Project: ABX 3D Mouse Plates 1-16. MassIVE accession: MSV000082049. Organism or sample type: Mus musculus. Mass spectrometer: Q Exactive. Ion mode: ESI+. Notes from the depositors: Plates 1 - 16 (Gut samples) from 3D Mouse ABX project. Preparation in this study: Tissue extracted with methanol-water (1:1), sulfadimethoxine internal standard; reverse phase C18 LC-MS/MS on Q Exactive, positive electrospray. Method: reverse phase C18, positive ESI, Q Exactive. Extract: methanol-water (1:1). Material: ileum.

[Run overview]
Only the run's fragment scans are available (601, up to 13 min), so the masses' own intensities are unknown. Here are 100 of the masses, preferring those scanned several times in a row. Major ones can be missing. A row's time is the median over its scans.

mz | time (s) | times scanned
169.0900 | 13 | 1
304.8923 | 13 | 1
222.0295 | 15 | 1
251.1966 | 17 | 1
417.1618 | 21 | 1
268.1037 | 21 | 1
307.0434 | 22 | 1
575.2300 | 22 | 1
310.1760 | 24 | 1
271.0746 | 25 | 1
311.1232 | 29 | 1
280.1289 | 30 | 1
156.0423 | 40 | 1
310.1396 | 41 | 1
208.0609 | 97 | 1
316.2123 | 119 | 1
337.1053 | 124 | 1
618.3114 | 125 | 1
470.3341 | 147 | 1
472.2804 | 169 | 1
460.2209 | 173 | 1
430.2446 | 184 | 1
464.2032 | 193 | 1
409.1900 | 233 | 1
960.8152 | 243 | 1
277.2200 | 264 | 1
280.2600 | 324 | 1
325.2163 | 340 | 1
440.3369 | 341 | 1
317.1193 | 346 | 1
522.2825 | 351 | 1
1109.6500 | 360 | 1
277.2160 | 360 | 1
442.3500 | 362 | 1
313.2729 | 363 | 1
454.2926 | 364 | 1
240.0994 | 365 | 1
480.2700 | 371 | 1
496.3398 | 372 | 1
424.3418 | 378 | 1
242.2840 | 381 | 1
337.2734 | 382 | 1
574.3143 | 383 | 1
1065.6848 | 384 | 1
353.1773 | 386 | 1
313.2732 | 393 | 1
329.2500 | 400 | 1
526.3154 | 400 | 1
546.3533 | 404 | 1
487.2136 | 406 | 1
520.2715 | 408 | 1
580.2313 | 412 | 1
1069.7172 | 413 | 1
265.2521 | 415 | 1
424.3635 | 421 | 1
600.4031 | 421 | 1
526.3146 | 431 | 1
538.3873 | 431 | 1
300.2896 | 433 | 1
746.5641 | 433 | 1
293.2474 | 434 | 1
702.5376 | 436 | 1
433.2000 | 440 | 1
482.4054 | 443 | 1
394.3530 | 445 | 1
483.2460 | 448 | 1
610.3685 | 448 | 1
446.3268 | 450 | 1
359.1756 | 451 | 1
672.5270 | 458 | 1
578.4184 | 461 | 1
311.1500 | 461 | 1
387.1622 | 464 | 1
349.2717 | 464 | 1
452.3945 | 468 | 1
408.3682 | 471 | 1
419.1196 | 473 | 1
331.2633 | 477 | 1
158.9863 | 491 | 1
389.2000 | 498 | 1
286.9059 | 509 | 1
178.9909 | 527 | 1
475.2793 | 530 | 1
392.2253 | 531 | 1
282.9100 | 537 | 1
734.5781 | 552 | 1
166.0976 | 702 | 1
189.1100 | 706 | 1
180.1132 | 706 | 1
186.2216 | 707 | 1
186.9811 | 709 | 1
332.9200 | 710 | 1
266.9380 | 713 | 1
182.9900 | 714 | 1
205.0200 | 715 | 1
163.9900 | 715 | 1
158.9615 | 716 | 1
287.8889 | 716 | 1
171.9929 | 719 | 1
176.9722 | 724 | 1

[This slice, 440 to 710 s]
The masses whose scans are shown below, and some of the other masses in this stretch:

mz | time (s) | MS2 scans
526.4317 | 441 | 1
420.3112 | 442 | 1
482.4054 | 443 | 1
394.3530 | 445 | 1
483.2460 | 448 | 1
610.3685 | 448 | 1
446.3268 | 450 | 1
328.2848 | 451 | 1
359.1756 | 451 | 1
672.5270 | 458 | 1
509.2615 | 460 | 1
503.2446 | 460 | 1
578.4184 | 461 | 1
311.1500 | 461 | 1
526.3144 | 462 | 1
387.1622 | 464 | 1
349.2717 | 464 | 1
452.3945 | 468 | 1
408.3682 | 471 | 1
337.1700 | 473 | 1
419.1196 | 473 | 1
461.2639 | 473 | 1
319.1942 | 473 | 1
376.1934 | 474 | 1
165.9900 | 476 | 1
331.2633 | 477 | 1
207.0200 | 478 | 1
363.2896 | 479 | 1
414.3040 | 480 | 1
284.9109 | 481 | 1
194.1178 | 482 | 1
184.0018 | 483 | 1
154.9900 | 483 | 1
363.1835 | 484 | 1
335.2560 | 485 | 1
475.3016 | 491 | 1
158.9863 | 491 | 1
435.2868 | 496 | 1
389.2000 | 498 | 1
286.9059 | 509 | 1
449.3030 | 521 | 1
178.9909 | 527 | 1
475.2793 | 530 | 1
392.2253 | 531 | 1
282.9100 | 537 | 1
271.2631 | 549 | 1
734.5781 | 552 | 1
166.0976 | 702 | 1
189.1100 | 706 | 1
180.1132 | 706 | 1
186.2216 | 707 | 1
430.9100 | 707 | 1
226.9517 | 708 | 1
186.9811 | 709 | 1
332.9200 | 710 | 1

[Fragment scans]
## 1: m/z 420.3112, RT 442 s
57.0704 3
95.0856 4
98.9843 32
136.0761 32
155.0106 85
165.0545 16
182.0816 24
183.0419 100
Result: Likely Tyr-C16:0, CCCCCCCCCCCCCCCC(=O)NC(Cc1ccc(O)cc1)C(=O)O or a close isomer (C25H41NO4, [M+H]+). Much of the strong signal is not assigned to this ion.

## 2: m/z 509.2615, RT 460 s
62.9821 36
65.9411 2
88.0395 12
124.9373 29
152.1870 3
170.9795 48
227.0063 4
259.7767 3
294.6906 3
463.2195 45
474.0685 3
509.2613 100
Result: Mass differences fit C2H6O to 463.2195. Small ions: 88.0395 C3H6NO2+.

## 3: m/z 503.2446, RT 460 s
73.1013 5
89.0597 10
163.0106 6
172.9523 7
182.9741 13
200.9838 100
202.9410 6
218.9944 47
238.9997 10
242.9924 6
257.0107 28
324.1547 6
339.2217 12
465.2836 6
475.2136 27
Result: Mass differences fit C2H4 to 475.2136. Small ions: 89.0597 C4H9O2+, 73.1013 C5H13+.

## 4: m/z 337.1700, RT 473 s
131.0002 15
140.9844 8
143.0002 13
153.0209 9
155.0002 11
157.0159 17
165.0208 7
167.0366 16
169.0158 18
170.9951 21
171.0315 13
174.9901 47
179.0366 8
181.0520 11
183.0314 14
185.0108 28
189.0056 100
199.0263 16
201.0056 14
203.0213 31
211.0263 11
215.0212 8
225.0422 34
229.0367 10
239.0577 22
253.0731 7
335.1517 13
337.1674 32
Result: Reads as nickel adduct ion (NiC15H35O2S+).

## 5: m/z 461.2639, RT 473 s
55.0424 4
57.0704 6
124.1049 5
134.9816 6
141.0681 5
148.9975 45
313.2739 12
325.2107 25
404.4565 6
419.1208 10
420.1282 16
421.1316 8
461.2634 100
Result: Best ion formula, uncertain: C21H43NaO7P+.
Fragment ions:
57.0704 C4H9+
134.9816 CH5NaO4P+
148.9975 C2H7NaO4P+
313.2739 C19H37O3+
461.2634 C21H43NaO7P+ precursor
Structure candidates for C21H43O7P [M+Na]+, most likely first:
CCCCCCCCCCCCCCCC(=O)OCC(O)COP(=O)(OC)OC, p=0.44
CCCCCCCCCCCCCCCC(=O)OCC(O)COP(=O)(O)OCC, p=0.06
none of these, p=0.50

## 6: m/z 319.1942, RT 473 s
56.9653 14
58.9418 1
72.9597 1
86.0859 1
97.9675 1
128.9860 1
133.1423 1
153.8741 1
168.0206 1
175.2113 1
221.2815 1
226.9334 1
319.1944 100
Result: Reads as calcium adduct ion (CaC18H31O2+).

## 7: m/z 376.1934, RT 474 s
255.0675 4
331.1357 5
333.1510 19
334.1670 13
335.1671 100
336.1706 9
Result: Ranked ion formulas (unconfirmed): C21H30NO3S+, score 0.60. The first would be C21H29NO3S as [M+H]+. Assuming C21H30NO3S+: fragment formulas: 335.1671 C19H27O3S+, 333.1510 C19H25O3S+, 331.1357 C19H23O3S+.

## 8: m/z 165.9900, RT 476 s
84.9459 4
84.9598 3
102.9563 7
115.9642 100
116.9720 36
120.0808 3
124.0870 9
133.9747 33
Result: Reads as inorganic or metal-containing ion.

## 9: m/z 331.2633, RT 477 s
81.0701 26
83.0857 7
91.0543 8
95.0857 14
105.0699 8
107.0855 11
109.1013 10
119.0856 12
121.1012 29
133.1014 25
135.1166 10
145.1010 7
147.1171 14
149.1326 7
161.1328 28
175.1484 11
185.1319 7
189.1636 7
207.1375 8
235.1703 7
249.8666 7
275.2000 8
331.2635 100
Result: Tentatively the lipid FA 22:4;O (C22H36O3, [M+H-H2O]+).
Fragment ions:
81.0701 C6H9+
83.0857 C6H11+
91.0543 C7H7+
95.0857 C7H11+
105.0699 C8H9+
107.0855 C8H11+
109.1013 C8H13+
119.0856 C9H11+
121.1012 C9H13+
133.1014 C10H13+
135.1166 C10H15+
145.1010 C11H13+
147.1171 C11H15+
149.1326 C11H17+
161.1328 C12H17+
175.1484 C13H19+
185.1319 C14H17+
189.1636 C14H21+
207.1375 C13H19O2+
235.1703 C15H23O2+
275.2000 C18H27O2+
331.2635 C22H35O2+ precursor

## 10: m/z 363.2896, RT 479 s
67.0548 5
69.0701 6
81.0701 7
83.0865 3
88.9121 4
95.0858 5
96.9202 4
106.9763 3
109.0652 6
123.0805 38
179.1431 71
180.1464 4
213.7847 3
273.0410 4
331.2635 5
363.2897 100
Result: [M+H]+ of C23H38O3; a weak lead is methyl 11-(3,4-dimethyl-5-pentylfuran-2-yl)undec-10-enoate, CCCCCc1oc(C=CCCCCCCCCC(=O)OC)c(C)c1C or something close to it. Likely class: Fatty Acyls.
Fragment ions:
67.0548 C5H7+
69.0701 C5H9+
81.0701 C6H9+
83.0865 C6H11+
95.0858 C7H11+
109.0652 C7H9O+
123.0805 C8H11O+
179.1431 C12H19O+
331.2635 C22H35O2+
363.2897 C23H39O3+ precursor

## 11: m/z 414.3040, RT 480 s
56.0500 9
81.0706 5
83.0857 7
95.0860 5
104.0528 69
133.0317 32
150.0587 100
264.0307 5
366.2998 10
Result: Probably FA 18:1 amide of methionine, C23H43NO3S, as [M+H]+.
Fragment ions:
56.0500 C3H6N+
81.0706 C6H9+
83.0857 C6H11+
95.0860 C7H11+
104.0528 C4H10NS+
133.0317 C5H9O2S+
150.0587 C5H12NO2S+
366.2998 C22H40NO3+

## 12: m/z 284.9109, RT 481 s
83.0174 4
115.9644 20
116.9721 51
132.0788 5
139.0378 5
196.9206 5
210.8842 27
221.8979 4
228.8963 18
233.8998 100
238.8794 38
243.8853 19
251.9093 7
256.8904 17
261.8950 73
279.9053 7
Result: Reads as inorganic or metal-containing ion.

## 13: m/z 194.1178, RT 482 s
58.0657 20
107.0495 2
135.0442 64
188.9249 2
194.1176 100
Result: Tentatively (4-carboxyphenyl)methyl-trimethylazanium, C[N+](C)(C)Cc1ccc(C(=O)O)cc1 (C11H16NO2, [M]+).
Fragment ions:
58.0657 C3H8N+
135.0442 C8H7O2+
194.1176 C11H16NO2+ precursor
Structure candidates for C11H16NO2 [M]+, most likely first:
(4-carboxyphenyl)methyl-trimethylazanium, C[N+](C)(C)Cc1ccc(C(=O)O)cc1, p=0.58
(3-carboxyphenyl)methyl-trimethylazanium, C[N+](C)(C)Cc1cccc(C(=O)O)c1, p=0.06
none of these, p=0.36

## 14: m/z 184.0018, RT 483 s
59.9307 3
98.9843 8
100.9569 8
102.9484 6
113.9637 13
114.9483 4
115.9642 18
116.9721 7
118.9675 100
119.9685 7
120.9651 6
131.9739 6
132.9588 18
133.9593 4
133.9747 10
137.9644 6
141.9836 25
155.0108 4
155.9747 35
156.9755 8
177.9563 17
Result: Reads as inorganic or metal-containing ion.

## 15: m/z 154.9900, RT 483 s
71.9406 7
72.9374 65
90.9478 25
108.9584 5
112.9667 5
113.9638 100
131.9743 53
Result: Reads as inorganic or metal-containing ion.

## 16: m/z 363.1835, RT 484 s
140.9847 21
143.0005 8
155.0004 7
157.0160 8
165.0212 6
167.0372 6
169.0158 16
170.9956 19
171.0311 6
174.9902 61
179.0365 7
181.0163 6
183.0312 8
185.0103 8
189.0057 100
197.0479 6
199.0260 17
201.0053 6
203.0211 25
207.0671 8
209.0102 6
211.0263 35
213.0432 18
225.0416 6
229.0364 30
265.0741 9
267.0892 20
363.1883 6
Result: Reads as metal adduct ion.

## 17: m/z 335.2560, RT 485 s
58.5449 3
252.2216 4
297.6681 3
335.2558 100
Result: Composition C19H36NaO3+; not identified further. This ion alone may not settle the call.

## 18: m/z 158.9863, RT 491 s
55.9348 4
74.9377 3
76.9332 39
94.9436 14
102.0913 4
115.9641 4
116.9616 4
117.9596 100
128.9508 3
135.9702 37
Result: Reads as inorganic or metal-containing ion.

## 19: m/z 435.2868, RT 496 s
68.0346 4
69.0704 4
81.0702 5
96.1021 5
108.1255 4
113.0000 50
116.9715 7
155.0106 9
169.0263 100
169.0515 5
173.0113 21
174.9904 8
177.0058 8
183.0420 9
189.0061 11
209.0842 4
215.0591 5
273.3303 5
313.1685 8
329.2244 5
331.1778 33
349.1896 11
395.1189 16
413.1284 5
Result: Likely formula C22H43O6P ([M+H]+, ion C22H44O6P+). This scan alone may not settle the call.
Fragment ions:
81.0702 C6H9+
113.0000 CH6O4P+
155.0106 C3H8O5P+
169.0263 C4H10O5P+
183.0420 C5H12O5P+
329.2244 C18H34O3P+
Structure candidates for C22H43O6P [M+H]+, most likely first:
CCCCCCCCC=CCCCCCCC=COCC(O)COP(=O)(O)OC (in silico), p=0.13
none of these, p=0.87

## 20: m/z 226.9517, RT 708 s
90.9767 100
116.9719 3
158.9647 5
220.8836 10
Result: Reads as salt cluster ion.

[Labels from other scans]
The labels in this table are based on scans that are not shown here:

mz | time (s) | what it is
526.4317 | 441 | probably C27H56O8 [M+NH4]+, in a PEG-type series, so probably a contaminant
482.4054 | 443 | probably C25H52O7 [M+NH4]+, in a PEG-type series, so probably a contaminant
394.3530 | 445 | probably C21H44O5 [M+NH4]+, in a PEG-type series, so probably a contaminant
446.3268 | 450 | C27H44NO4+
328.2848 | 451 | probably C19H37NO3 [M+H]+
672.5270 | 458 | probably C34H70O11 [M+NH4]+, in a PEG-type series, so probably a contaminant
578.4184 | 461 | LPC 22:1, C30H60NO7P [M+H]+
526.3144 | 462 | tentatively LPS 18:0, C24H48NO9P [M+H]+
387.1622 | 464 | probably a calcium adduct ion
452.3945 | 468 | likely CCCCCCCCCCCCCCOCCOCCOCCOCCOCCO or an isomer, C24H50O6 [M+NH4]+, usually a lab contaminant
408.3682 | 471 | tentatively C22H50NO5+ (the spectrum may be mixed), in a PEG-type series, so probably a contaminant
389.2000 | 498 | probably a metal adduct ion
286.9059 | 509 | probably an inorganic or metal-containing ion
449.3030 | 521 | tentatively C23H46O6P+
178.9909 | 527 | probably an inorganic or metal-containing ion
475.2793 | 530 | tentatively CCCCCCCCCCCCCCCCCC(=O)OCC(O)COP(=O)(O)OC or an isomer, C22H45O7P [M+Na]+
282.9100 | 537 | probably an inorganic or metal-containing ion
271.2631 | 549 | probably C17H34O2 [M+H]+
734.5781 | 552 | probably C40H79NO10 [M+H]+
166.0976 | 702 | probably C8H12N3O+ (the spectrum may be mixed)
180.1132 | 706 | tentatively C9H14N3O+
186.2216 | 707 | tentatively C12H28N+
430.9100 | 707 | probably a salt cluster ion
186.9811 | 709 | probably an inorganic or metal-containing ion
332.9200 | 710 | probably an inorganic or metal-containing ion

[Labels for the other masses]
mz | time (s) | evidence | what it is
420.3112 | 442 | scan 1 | likely Tyr-C16:0 or an isomer, C25H41NO4 [M+H]+ (the spectrum may be mixed)
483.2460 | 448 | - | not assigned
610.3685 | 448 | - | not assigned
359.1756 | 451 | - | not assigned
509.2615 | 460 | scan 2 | not assigned
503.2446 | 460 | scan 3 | not assigned
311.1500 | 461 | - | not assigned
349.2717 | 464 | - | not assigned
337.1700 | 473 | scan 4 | probably a nickel adduct ion
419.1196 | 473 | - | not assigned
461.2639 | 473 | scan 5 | tentatively C21H43NaO7P+
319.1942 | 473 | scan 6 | probably a calcium adduct ion
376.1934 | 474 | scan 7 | not assigned
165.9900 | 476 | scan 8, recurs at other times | probably an inorganic or metal-containing ion (perhaps background, or a peak's tail)
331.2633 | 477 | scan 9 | tentatively FA 22:4;O, C22H36O3 [M+H-H2O]+
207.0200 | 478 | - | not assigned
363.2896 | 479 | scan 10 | tentatively methyl 11-(3,4-dimethyl-5-pentylfuran-2-yl)undec-10-enoate or an isomer, C23H38O3 [M+H]+
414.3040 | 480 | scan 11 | likely FA 18:1 amide of methionine, C23H43NO3S [M+H]+
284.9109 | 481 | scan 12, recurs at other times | probably an inorganic or metal-containing ion (perhaps background, or a peak's tail)
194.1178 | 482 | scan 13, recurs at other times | tentatively (4-carboxyphenyl)methyl-trimethylazanium, C11H16NO2 [M]+, usually a lab contaminant (perhaps background, or a peak's tail)
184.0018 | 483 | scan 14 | probably an inorganic or metal-containing ion
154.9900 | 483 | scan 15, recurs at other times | probably an inorganic or metal-containing ion (perhaps background, or a peak's tail)
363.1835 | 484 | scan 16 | probably a metal adduct ion
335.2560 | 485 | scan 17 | probably C19H36NaO3+
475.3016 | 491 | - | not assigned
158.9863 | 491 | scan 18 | probably an inorganic or metal-containing ion
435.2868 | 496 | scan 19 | probably C22H43O6P [M+H]+
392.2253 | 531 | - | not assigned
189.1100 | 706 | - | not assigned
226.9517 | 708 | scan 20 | probably a salt cluster ion